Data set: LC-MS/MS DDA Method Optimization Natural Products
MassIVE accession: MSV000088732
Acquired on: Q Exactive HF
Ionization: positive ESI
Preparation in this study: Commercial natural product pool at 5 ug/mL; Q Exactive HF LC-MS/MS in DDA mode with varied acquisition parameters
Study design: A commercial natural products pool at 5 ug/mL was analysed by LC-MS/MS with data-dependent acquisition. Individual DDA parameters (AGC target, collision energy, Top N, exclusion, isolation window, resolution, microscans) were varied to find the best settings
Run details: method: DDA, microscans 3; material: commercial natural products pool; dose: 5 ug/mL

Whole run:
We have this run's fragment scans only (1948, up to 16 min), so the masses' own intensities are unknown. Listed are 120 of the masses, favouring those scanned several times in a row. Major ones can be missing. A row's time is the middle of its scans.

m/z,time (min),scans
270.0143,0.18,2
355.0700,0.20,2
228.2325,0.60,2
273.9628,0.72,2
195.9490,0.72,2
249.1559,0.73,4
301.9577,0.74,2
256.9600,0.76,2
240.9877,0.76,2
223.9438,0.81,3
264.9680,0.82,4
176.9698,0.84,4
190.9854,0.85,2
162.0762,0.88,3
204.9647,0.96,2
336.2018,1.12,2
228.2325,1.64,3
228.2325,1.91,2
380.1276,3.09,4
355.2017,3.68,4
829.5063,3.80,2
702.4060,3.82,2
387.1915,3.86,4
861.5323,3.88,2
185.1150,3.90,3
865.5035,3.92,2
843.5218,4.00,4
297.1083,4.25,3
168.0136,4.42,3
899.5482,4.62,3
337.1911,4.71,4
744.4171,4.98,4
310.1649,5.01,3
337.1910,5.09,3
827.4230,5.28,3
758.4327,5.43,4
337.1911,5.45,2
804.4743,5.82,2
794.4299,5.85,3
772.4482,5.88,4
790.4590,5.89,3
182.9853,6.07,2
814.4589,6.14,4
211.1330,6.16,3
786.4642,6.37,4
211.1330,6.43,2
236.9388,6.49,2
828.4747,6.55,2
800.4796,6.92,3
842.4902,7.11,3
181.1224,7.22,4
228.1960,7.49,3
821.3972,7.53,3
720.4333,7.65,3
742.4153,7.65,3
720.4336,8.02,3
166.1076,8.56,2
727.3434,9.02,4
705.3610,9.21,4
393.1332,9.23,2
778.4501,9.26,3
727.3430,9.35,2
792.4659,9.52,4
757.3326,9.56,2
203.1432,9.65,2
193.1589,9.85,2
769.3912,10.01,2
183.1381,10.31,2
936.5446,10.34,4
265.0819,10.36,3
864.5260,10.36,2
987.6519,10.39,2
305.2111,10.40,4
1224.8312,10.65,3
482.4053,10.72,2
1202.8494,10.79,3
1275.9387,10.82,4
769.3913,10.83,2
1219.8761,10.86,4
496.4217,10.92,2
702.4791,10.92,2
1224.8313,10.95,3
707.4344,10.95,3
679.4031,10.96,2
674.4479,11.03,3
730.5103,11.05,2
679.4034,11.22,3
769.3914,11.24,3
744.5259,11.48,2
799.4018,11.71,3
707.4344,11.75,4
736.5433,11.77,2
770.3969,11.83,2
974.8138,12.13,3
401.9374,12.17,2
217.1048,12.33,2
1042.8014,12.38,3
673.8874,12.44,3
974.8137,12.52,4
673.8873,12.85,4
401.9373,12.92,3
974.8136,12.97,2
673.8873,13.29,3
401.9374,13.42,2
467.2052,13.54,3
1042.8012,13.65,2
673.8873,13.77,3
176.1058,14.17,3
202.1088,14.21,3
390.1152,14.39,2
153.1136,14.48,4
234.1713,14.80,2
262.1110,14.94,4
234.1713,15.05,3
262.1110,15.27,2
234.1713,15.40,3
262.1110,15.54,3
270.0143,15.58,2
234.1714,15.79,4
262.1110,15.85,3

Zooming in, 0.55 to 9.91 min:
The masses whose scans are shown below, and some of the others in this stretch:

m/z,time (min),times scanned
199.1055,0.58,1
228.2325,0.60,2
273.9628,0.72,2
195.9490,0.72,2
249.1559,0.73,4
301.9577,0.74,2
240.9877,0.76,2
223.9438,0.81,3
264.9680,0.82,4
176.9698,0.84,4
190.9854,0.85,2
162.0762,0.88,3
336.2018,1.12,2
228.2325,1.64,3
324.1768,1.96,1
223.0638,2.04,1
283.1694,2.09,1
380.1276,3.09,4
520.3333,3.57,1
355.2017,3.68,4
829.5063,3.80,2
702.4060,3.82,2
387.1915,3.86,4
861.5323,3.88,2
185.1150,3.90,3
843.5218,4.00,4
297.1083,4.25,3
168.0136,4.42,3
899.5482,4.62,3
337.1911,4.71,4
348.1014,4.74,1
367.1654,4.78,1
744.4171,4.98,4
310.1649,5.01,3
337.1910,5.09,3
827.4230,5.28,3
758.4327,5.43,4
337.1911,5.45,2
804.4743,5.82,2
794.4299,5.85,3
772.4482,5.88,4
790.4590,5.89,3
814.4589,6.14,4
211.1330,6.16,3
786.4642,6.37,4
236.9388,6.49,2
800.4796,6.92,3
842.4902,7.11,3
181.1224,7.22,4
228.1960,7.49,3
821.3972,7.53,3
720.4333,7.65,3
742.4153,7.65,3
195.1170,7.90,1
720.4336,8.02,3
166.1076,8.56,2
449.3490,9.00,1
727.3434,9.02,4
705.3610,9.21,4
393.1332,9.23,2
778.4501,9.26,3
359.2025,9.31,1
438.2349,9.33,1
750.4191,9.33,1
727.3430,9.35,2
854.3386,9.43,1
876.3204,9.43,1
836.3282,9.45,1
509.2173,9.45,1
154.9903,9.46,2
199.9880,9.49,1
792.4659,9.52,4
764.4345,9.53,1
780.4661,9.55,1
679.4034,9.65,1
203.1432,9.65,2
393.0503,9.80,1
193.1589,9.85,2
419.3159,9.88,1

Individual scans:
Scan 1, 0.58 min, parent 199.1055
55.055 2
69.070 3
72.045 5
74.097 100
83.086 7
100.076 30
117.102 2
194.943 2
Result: Ion formula probably C7H16N2NaO3+. Another ion of the same compound would help confirm this.
Annotated peaks: 100.076 C5H10NO+; 83.086 C6H11+; 74.097 C4H12N+; 72.045 C3H6NO+

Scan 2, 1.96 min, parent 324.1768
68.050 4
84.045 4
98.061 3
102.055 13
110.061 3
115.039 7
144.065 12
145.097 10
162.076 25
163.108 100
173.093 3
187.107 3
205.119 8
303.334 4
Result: Likely formula C12H25N3O7 ([M+H]+, ion C12H26N3O7+).
Ranked candidates for C12H25N3O7 [M+H]+: 27% 4-O-(6-Amino-6-deoxy-glucopyranosyl)-2-deoxy-streptamine, NCC1OC(OC2C(N)CC(N)C(O)C2O)C(O)C(O)C1O; 21% Paromamine, NC1CC(N)C(OC2OC(CO)C(O)C(O)C2N)C(O)C1O; 10% Tobramycin, fragment AB or degraded, NC1CC(N)C(OC2OC(CO)C(O)C(N)C2O)C(O)C1O; 42% other
Annotated peaks: 205.119 C8H17N2O4+; 163.108 C6H15N2O3+; 162.076 C6H12NO4+; 145.097 C6H13N2O2+; 144.065 C6H10NO3+; 115.039 C5H7O3+; 102.055 C4H8NO2+; 68.050 C4H6N+

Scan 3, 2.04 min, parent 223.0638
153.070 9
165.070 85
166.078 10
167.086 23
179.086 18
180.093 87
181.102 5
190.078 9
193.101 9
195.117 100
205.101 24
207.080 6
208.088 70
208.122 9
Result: Likely calcium adduct ion: CaC10H15O3+.

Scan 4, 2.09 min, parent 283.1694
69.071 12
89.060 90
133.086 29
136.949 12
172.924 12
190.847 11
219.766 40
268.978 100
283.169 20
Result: The ion is C19H23O2+. A better scan would help confirm this. Some main peaks are unassigned, so the spectrum may be mixed.

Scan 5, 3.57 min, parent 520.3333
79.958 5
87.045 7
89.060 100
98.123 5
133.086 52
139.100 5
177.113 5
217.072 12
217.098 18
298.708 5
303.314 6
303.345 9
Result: [M+NH4]+ of C22H46O12; best candidate, uncertain: undecaethylene glycol, OCCOCCOCCOCCOCCOCCOCCOCCOCCOCCOCCO. Class: Organooxygen compounds.
Ranked candidates for C22H46O12 [M+NH4]+: 55% undecaethylene glycol, OCCOCCOCCOCCOCCOCCOCCOCCOCCOCCOCCO; 45% other
Annotated peaks: 217.072 C9H13O6+; 177.113 C8H17O4+; 133.086 C6H13O3+; 89.060 C4H9O2+; 87.045 C4H7O2+

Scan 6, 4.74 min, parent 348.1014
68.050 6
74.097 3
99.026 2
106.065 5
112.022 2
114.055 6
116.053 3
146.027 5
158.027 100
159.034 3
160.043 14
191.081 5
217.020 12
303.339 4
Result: Likely formula C16H17N3O4S ([M+H]+, ion C16H18N3O4S+).
Annotated peaks: 217.020 C11H7NO2S+•; 191.081 C10H11N2O2+; 160.043 C6H10NO2S+; 158.027 C6H8NO2S+; 146.027 C5H8NO2S+; 114.055 C5H8NO2+; 106.065 C7H8N+; 68.050 C4H6N+

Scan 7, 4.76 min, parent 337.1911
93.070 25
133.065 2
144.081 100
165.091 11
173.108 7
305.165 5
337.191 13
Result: C21H24N2O2, seen as [M+H]+. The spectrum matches Catharanthine, CCC1=CC2CN3CCc4c([nH]c5ccccc45)C(C(=O)OC)(C2)C13 (MSI level 2).
Annotated peaks: 337.191 C21H25N2O2+ precursor; 305.165 C20H21N2O+; 173.108 C11H13N2+; 165.091 C10H13O2+; 144.081 C10H10N+; 133.065 C9H9O+; 93.070 C7H9+

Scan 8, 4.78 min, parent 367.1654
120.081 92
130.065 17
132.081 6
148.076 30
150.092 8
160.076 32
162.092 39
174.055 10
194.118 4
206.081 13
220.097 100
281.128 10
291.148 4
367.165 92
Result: The ion is C21H23N2O4+.
Annotated peaks: 367.165 C21H23N2O4+ precursor; 281.128 C17H17N2O2+; 220.097 C12H14NO3+; 206.081 C11H12NO3+; 174.055 C10H8NO2+; 162.092 C10H12NO+; 160.076 C10H10NO+; 150.092 C9H12NO+; 148.076 C9H10NO+; 132.081 C9H10N+; 130.065 C9H8N+; 120.081 C8H10N+

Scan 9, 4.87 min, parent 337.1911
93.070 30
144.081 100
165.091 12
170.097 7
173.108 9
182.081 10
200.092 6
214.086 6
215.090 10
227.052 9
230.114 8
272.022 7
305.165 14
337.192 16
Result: The ion is C21H25N2O2+.
Annotated peaks: 337.192 C21H25N2O2+ precursor; 305.165 C20H21N2O+; 214.086 C13H12NO2+; 173.108 C11H13N2+; 170.097 C12H12N+; 165.091 C10H13O2+; 144.081 C10H10N+; 93.070 C7H9+

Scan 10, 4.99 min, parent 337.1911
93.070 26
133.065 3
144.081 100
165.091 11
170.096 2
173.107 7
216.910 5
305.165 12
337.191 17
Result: Neutral formula C21H24N2O2 ([M+H]+); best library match Catharanthine, SMILES CCC1=CC2CN3CCc4c([nH]c5ccccc45)C(C(=O)OC)(C2)C13.
Annotated peaks: 337.191 C21H25N2O2+ precursor; 305.165 C20H21N2O+; 173.107 C11H13N2+; 165.091 C10H13O2+; 144.081 C10H10N+; 133.065 C9H9O+; 93.070 C7H9+

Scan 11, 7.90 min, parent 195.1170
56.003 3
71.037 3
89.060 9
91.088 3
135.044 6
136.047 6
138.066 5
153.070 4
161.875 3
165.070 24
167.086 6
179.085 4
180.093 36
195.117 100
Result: The ion is C15H15+. A better scan would help confirm this.
Annotated peaks: 195.117 C15H15+ precursor; 180.093 C14H12+•; 179.085 C14H11+; 167.086 C13H11+; 165.070 C13H9+; 153.070 C12H9+

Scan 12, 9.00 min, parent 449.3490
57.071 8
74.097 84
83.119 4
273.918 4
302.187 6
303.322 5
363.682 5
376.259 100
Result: By mass alone: 74.097 C4H12N+. Formula candidates: C25H45N4O3+, score 0.50.

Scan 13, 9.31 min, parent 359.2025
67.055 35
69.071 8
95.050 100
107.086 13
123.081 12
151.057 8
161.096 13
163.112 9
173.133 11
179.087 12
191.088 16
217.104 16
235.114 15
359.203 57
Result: By mass alone: 173.133 C13H17+, 163.112 C11H15O+, 123.081 C8H11O+, 107.086 C8H11+, 95.050 C6H7O+.

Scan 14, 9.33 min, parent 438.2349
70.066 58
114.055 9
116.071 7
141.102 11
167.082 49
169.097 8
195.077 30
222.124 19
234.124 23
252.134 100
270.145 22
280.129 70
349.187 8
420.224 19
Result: Likely formula C20H31N5O6 ([M+H]+, ion C20H32N5O6+).
Ranked candidates for C20H31N5O6 [M+H]+: 23% CC1NC(=O)C(C)N(C)C(=O)C2CCCN2C(=O)C(N)COC(=O)C2CCCN2C1=O; 77% other
Annotated peaks: 420.224 C20H30N5O5+; 349.187 C17H25N4O4+; 280.129 C13H18N3O4+; 270.145 C12H20N3O4+; 252.134 C12H18N3O3+; 234.124 C12H16N3O2+; 222.124 C11H16N3O2+; 195.077 C9H11N2O3+; 169.097 C8H13N2O2+; 167.082 C8H11N2O2+; 141.102 C7H13N2O+; 116.071 C5H10NO2+; 114.055 C5H8NO2+; 70.066 C4H8N+

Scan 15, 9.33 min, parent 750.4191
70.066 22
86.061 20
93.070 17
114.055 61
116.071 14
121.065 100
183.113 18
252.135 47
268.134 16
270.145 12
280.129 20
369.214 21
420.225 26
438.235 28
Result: Ion formula probably C39H56N7O8+.
Annotated peaks: 438.235 C20H32N5O6+; 420.225 C20H30N5O5+; 369.214 C17H29N4O5+; 280.129 C13H18N3O4+; 270.145 C12H20N3O4+; 268.134 C17H18NO2+; 252.135 C12H18N3O3+; 183.113 C9H15N2O2+; 121.065 C8H9O+; 116.071 C5H10NO2+; 114.055 C5H8NO2+; 93.070 C7H9+; 86.061 C4H8NO+; 70.066 C4H8N+

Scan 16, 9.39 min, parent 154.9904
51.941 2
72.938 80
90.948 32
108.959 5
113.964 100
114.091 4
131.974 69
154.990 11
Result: Likely inorganic or metal-containing ion.

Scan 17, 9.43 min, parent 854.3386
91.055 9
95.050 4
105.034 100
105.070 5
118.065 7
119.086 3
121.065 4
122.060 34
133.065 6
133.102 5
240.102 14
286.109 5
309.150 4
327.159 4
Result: [M+H]+ of C47H51NO14; best candidate, uncertain: Paclitaxel, CC(=O)OC1C(=O)C2(C)C(O)CC3OCC3(OC(C)=O)C2C(OC(=O)c2ccccc2)C2(O)CC(OC(=O)C(O)C(NC(=O)c3ccccc3)c3ccccc3)C(C)=C1C2(C)C. Class: Prenol lipids.
Ranked candidates for C47H51NO14 [M+H]+: 53% Paclitaxel, CC(=O)OC1C(=O)C2(C)C(O)CC3OCC3(OC(C)=O)C2C(OC(=O)c2ccccc2)C2(O)CC(OC(=O)C(O)C(NC(=O)c3ccccc3)c3ccccc3)C(C)=C1C2(C)C; 5% CC(=O)OC1C(=O)C2(C)C(O)CC3OCC3(OC(=O)c3ccccc3)C2C(OC(C)=O)C2(O)CC(OC(=O)C(O)C(NC(=O)c3ccccc3)c3ccccc3)C(C)=C1C2(C)C; 42% other
Annotated peaks: 327.159 C20H23O4+; 309.150 C20H21O3+; 286.109 C16H16NO4+; 240.102 C15H14NO2+; 133.102 C10H13+; 133.065 C9H9O+; 122.060 C7H8NO+; 121.065 C8H9O+; 118.065 C8H8N+; 105.070 C8H9+; 105.034 C7H5O+; 95.050 C6H7O+; 91.055 C7H7+

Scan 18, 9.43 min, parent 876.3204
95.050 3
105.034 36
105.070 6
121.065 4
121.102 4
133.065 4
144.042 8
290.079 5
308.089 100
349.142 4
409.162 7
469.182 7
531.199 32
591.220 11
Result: Appears at about the same time as scan 17, and together they fit one molecule, C47H51NO14, as [M+H]+ there and [M+Na]+ here. [M+Na]+ of C47H51NO14; best candidate, uncertain: Paclitaxel, CC(=O)OC1C(=O)C2(C)C(O)CC3OCC3(OC(C)=O)C2C(OC(=O)c2ccccc2)C2(O)CC(OC(=O)C(O)C(NC(=O)c3ccccc3)c3ccccc3)C(C)=C1C2(C)C.
Ranked candidates for C47H51NO14 [M+Na]+: 56% Paclitaxel, CC(=O)OC1C(=O)C2(C)C(O)CC3OCC3(OC(C)=O)C2C(OC(=O)c2ccccc2)C2(O)CC(OC(=O)C(O)C(NC(=O)c3ccccc3)c3ccccc3)C(C)=C1C2(C)C; 5% CC(=O)OC1C(=O)C2(C)C(O)CC3OCC3(OC(=O)c3ccccc3)C2C(OC(C)=O)C2(O)CC(OC(=O)C(O)C(NC(=O)c3ccccc3)c3ccccc3)C(C)=C1C2(C)C; 4% CC(=O)OC1C(=O)C2(C)C(O)CC(OC(C)=O)C3(CO3)C2C(OC(=O)c2ccccc2)C2(O)CC(OC(=O)C(O)C(NC(=O)c3ccccc3)c3ccccc3)C(C)=C1C2(C)C; 35% other
Annotated peaks: 591.220 C31H36NaO10+; 531.199 C29H32NaO8+; 409.162 C22H26NaO6+; 308.089 C16H15NNaO4+; 290.079 C16H13NNaO3+; 144.042 C7H7NNaO+; 133.065 C9H9O+; 105.070 C8H9+; 105.034 C7H5O+

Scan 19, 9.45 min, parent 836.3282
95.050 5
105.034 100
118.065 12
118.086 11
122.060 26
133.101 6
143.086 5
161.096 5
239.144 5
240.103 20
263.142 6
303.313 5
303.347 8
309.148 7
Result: Appears at about the same time as scan 17, and the two masses fit one molecule, C47H51NO14, as [M+H]+ there and [M+H-H2O]+ here. That would make the ion C47H50NO13+.
Ranked candidates: 22% Paclitaxel, CC(=O)OC1C(=O)C2(C)C(O)CC3OCC3(OC(C)=O)C2C(OC(=O)c2ccccc2)C2(O)CC(OC(=O)C(O)C(NC(=O)c3ccccc3)c3ccccc3)C(C)=C1C2(C)C as [M+H-H2O]+; 10% CC(=O)OC1C(=O)C23CC2CC2OCC2(OC(C)=O)C3C(OC(=O)c2ccccc2)C2(O)CC(OC(=O)C(O)C(NC(=O)c3ccccc3)c3ccccc3)C(C)=C1C2(C)C as [M+H]+; 6% C=C(C)C12CC(OC(=O)C(O)C(NC(=O)c3ccccc3)c3ccccc3)C(C)=C1C(OC(C)=O)C(=O)C1(C)C(C3COC(OC(C)=O)(C3)C1O)C2OC(=O)c1ccccc1 as [M+H]+; 6% C=C(C)C12CC(OC(=O)C(O)C(NC(=O)c3ccccc3)c3ccccc3)C(C)=C1C(OC(C)=O)C(=O)C1(C)C(O)CC3OCC3(OC(C)=O)C1C2OC(=O)c1ccccc1 as [M+H]+; 56% other
Annotated peaks: 309.148 C20H21O3+; 240.103 C15H14NO2+; 239.144 C17H19O+; 161.096 C11H13O+; 143.086 C11H11+; 133.101 C10H13+; 122.060 C7H8NO+; 118.086 C5H12NO2+; 118.065 C8H8N+; 105.034 C7H5O+; 95.050 C6H7O+

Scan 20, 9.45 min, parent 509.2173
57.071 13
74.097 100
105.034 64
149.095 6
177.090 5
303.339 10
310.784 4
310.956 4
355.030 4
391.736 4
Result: The ion is C29H33O8+. A better scan would help confirm this. Some main peaks are unassigned, so the spectrum may be mixed.

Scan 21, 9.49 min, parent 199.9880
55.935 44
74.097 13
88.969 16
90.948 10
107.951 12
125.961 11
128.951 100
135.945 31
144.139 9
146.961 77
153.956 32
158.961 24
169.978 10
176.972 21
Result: Likely inorganic or metal-containing ion.

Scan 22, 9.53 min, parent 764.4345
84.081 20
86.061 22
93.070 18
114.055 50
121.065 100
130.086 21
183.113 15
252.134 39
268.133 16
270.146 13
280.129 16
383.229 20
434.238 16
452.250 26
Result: Ion formula probably C40H58N7O8+.
Annotated peaks: 452.250 C21H34N5O6+; 434.238 C18H34N4O8+•; 383.229 C18H31N4O5+; 280.129 C13H18N3O4+; 270.146 C13H16N7+; 268.133 C17H18NO2+; 252.134 C12H18N3O3+; 183.113 C9H15N2O2+; 130.086 C6H12NO2+; 121.065 C8H9O+; 114.055 C5H8NO2+; 93.070 C7H9+; 86.061 C4H8NO+; 84.081 C5H10N+

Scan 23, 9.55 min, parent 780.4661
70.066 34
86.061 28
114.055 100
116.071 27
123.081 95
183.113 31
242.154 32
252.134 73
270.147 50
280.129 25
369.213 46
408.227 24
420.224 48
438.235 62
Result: By mass alone: 123.081 C8H11O+, 116.071 C5H10NO2+, 114.055 C5H8NO2+, 86.061 C4H8NO+.

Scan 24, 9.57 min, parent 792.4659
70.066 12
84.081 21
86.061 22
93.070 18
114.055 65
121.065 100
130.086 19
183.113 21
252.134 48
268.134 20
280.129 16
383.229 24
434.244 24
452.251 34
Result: By mass alone: 130.086 C6H12NO2+, 121.065 C8H9O+, 114.055 C5H8NO2+, 93.070 C7H9+, 86.061 C4H8NO+, 84.081 C5H10N+. Often a marker: 84.081 (lysine or pipecolate immonium); isomers are possible.

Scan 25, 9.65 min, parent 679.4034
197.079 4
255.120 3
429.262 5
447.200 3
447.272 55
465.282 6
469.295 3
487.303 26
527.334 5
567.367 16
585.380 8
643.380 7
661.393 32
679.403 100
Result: Tentatively Monensin B, COC(C(C)C(=O)O)C(C)C1OC2(CCC(C)(C3CCC(C)(C4OC(C5OC(O)(CO)C(C)CC5C)CC4C)O3)O2)CC(O)C1C or a related isomer (C35H60O11, [M+Na]+).
Ranked candidates for C35H60O11 [M+Na]+: 25% Monensin B, COC(C(C)C(=O)O)C(C)C1OC2(CCC(C)(C3CCC(C)(C4OC(C5OC(O)(CO)C(C)CC5C)CC4C)O3)O2)CC(O)C1C; 75% other
Annotated peaks: 679.403 C35H60NaO11+ precursor; 661.393 C35H58NaO10+; 585.380 C35H53O7+; 527.334 C30H48NaO6+; 487.303 C27H44NaO6+; 465.282 C24H42NaO7+; 447.272 C24H40NaO6+; 447.200 C22H32NaO8+; 429.262 C24H38NaO5+; 255.120 C11H20NaO5+; 197.079 C8H14NaO4+

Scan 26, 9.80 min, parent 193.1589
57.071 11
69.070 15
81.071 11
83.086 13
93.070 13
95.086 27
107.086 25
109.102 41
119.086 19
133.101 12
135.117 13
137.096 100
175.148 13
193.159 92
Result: Likely formula C13H20O ([M+H]+, ion C13H21O+).
Ranked candidates for C13H20O [M+H]+: 29% beta-ionone, CC(=O)C=CC1=C(C)CCCC1(C)C; 4% 2-methyl-3-(2,6,6-trimethylcyclohex-2-en-1-yl)prop-2-enal, CC(C=O)=CC1C(C)=CCCC1(C)C; 4% 3a,6-dimethyl-6a-propan-2-yl-3,4-dihydro-1H-pentalen-2-one, CC1=CCC2(C)CC(=O)CC12C(C)C; 3% CC(C)=C1CCC2(C)CC(=O)CC12C; 60% other
Annotated peaks: 193.159 C13H21O+ precursor; 175.148 C13H19+; 137.096 C9H13O+; 135.117 C10H15+; 133.101 C10H13+; 119.086 C9H11+; 109.102 C8H13+; 107.086 C8H11+; 95.086 C7H11+; 93.070 C7H9+; 83.086 C6H11+; 81.071 C6H9+; 69.070 C5H9+; 57.071 C4H9+

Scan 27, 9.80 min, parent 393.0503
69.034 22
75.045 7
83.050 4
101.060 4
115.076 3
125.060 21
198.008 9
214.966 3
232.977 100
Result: Likely formula C16H18Cl2O7 ([M+H]+, ion C16H19Cl2O7+).
Ranked candidates for C16H20Cl2O8 [M+H-H2O]+: 9% CCc1c(Cl)c(O)c(Cl)c(O)c1C(=O)OC1C(C)OC(O)C(OC)C1O; 5% CCc1c(Cl)c(O)c(Cl)c(O)c1C(=O)OC1C(O)C(C)OC(O)C1OC; 86% other
Annotated peaks: 232.977 C9H7Cl2O3+; 125.060 C7H9O2+; 101.060 C5H9O2+; 75.045 C3H7O2+; 69.034 C4H5O+

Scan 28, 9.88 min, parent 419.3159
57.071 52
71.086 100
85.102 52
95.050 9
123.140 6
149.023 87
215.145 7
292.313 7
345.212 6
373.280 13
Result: Likely formula C26H42O4 ([M+H]+, ion C26H43O4+). Class: Benzene and substituted derivatives.
Annotated peaks: 149.023 C8H5O3+; 95.050 C6H7O+; 85.102 C6H13+; 71.086 C5H11+; 57.071 C4H9+

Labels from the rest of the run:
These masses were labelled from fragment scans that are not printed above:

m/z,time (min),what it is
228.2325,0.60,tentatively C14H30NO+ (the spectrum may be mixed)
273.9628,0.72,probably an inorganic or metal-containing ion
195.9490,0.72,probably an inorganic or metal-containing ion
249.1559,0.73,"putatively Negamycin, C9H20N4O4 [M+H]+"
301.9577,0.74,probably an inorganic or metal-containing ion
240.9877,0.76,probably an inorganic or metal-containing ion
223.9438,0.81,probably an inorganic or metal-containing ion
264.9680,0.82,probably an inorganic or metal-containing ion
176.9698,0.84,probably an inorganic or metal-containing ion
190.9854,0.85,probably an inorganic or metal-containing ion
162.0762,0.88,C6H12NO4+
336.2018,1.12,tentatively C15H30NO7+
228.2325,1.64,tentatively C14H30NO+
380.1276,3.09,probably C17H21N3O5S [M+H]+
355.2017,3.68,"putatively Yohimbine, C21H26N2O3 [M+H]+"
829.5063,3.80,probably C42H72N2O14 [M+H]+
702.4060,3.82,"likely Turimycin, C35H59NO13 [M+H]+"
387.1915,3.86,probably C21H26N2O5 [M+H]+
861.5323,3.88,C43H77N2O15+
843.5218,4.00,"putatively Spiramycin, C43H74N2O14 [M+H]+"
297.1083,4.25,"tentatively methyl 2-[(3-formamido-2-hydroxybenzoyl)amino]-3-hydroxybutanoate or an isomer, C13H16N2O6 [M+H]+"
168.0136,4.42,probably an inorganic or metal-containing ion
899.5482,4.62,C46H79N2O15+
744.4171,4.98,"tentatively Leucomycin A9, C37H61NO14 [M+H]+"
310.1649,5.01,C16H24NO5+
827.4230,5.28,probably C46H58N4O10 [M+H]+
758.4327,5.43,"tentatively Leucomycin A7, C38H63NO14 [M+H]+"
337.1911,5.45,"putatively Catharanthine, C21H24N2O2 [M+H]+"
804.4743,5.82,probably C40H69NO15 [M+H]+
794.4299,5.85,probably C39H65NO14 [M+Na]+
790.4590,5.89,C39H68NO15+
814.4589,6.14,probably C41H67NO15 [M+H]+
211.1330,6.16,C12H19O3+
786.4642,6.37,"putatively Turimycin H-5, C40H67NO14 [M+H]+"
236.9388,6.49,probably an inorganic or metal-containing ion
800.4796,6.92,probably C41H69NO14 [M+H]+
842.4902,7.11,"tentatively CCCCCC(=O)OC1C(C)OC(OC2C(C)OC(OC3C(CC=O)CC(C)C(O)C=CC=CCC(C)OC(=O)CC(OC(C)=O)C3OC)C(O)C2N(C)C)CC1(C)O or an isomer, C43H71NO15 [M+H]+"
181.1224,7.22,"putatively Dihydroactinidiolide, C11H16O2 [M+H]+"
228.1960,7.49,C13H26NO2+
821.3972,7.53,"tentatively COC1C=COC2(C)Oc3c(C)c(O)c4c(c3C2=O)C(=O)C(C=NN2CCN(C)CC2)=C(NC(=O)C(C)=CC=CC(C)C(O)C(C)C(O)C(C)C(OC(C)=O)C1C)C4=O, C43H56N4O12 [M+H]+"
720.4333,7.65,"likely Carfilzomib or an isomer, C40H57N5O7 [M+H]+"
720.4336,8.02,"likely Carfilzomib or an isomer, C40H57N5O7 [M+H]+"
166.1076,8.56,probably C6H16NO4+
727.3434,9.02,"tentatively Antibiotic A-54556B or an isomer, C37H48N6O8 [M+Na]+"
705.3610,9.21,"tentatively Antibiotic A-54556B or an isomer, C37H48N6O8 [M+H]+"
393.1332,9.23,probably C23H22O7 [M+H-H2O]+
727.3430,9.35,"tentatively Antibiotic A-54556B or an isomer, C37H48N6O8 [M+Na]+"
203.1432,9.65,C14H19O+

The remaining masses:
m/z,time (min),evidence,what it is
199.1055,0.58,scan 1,tentatively C7H16N2NaO3+
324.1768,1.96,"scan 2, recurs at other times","probably C12H25N3O7 [M+H]+ (perhaps background, or a peak's tail)"
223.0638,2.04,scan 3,probably a calcium adduct ion
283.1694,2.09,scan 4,probably C19H23O2+ (the spectrum may be mixed)
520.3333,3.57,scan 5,"tentatively undecaethylene glycol, C22H46O12 [M+NH4]+, usually a lab contaminant"
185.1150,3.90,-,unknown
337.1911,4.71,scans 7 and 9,"putatively Catharanthine, C21H24N2O2 [M+H]+"
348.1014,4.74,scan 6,probably C16H17N3O4S [M+H]+
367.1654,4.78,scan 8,C21H23N2O4+
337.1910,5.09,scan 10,"putatively Catharanthine, C21H24N2O2 [M+H]+"
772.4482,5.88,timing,probably [M+H]+ of the molecule that gives 794.4299 (C39H65NO14)
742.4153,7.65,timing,probably [M+Na]+ of the molecule that gives 720.4333 (likely Carfilzomib or an isomer)
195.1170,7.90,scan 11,probably C15H15+
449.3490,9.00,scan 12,unknown
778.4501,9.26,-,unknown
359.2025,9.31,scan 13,unknown
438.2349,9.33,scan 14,probably C20H31N5O6 [M+H]+
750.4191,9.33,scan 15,tentatively C39H56N7O8+
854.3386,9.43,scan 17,"tentatively Paclitaxel, C47H51NO14 [M+H]+"
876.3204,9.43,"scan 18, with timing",probably [M+Na]+ of the molecule that gives 854.3386 (tentatively Paclitaxel)
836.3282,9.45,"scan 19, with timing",probably [M+H-H2O]+ of the molecule that gives 854.3386 (tentatively Paclitaxel)
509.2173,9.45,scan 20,probably C29H33O8+ (the spectrum may be mixed)
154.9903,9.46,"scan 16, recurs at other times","probably an inorganic or metal-containing ion (perhaps background, or a peak's tail)"
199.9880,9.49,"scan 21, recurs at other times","probably an inorganic or metal-containing ion (perhaps background, or a peak's tail)"
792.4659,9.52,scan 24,unknown
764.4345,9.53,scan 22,tentatively C40H58N7O8+
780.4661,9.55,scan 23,unknown
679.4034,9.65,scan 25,"tentatively Monensin B or an isomer, C35H60O11 [M+Na]+"
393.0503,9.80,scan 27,probably C16H18Cl2O7 [M+H]+
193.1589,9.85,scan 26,probably C13H20O [M+H]+
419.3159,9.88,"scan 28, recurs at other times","probably C26H42O4 [M+H]+ (perhaps background, or a peak's tail)"

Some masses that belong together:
- At 5.85 min, 2 masses probably come from one molecule, C39H65NO14: 794.4299 [M+Na]+ and 772.4482 [M+H]+.
- At 7.65 min, 2 masses probably come from one molecule, likely Carfilzomib or an isomer (C40H57N5O7): 720.4333 [M+H]+ and 742.4153 [M+Na]+.
- At 9.43 min, 3 masses probably come from one molecule, tentatively Paclitaxel (C47H51NO14): 854.3386 [M+H]+, 876.3204 [M+Na]+ and 836.3282 [M+H-H2O]+.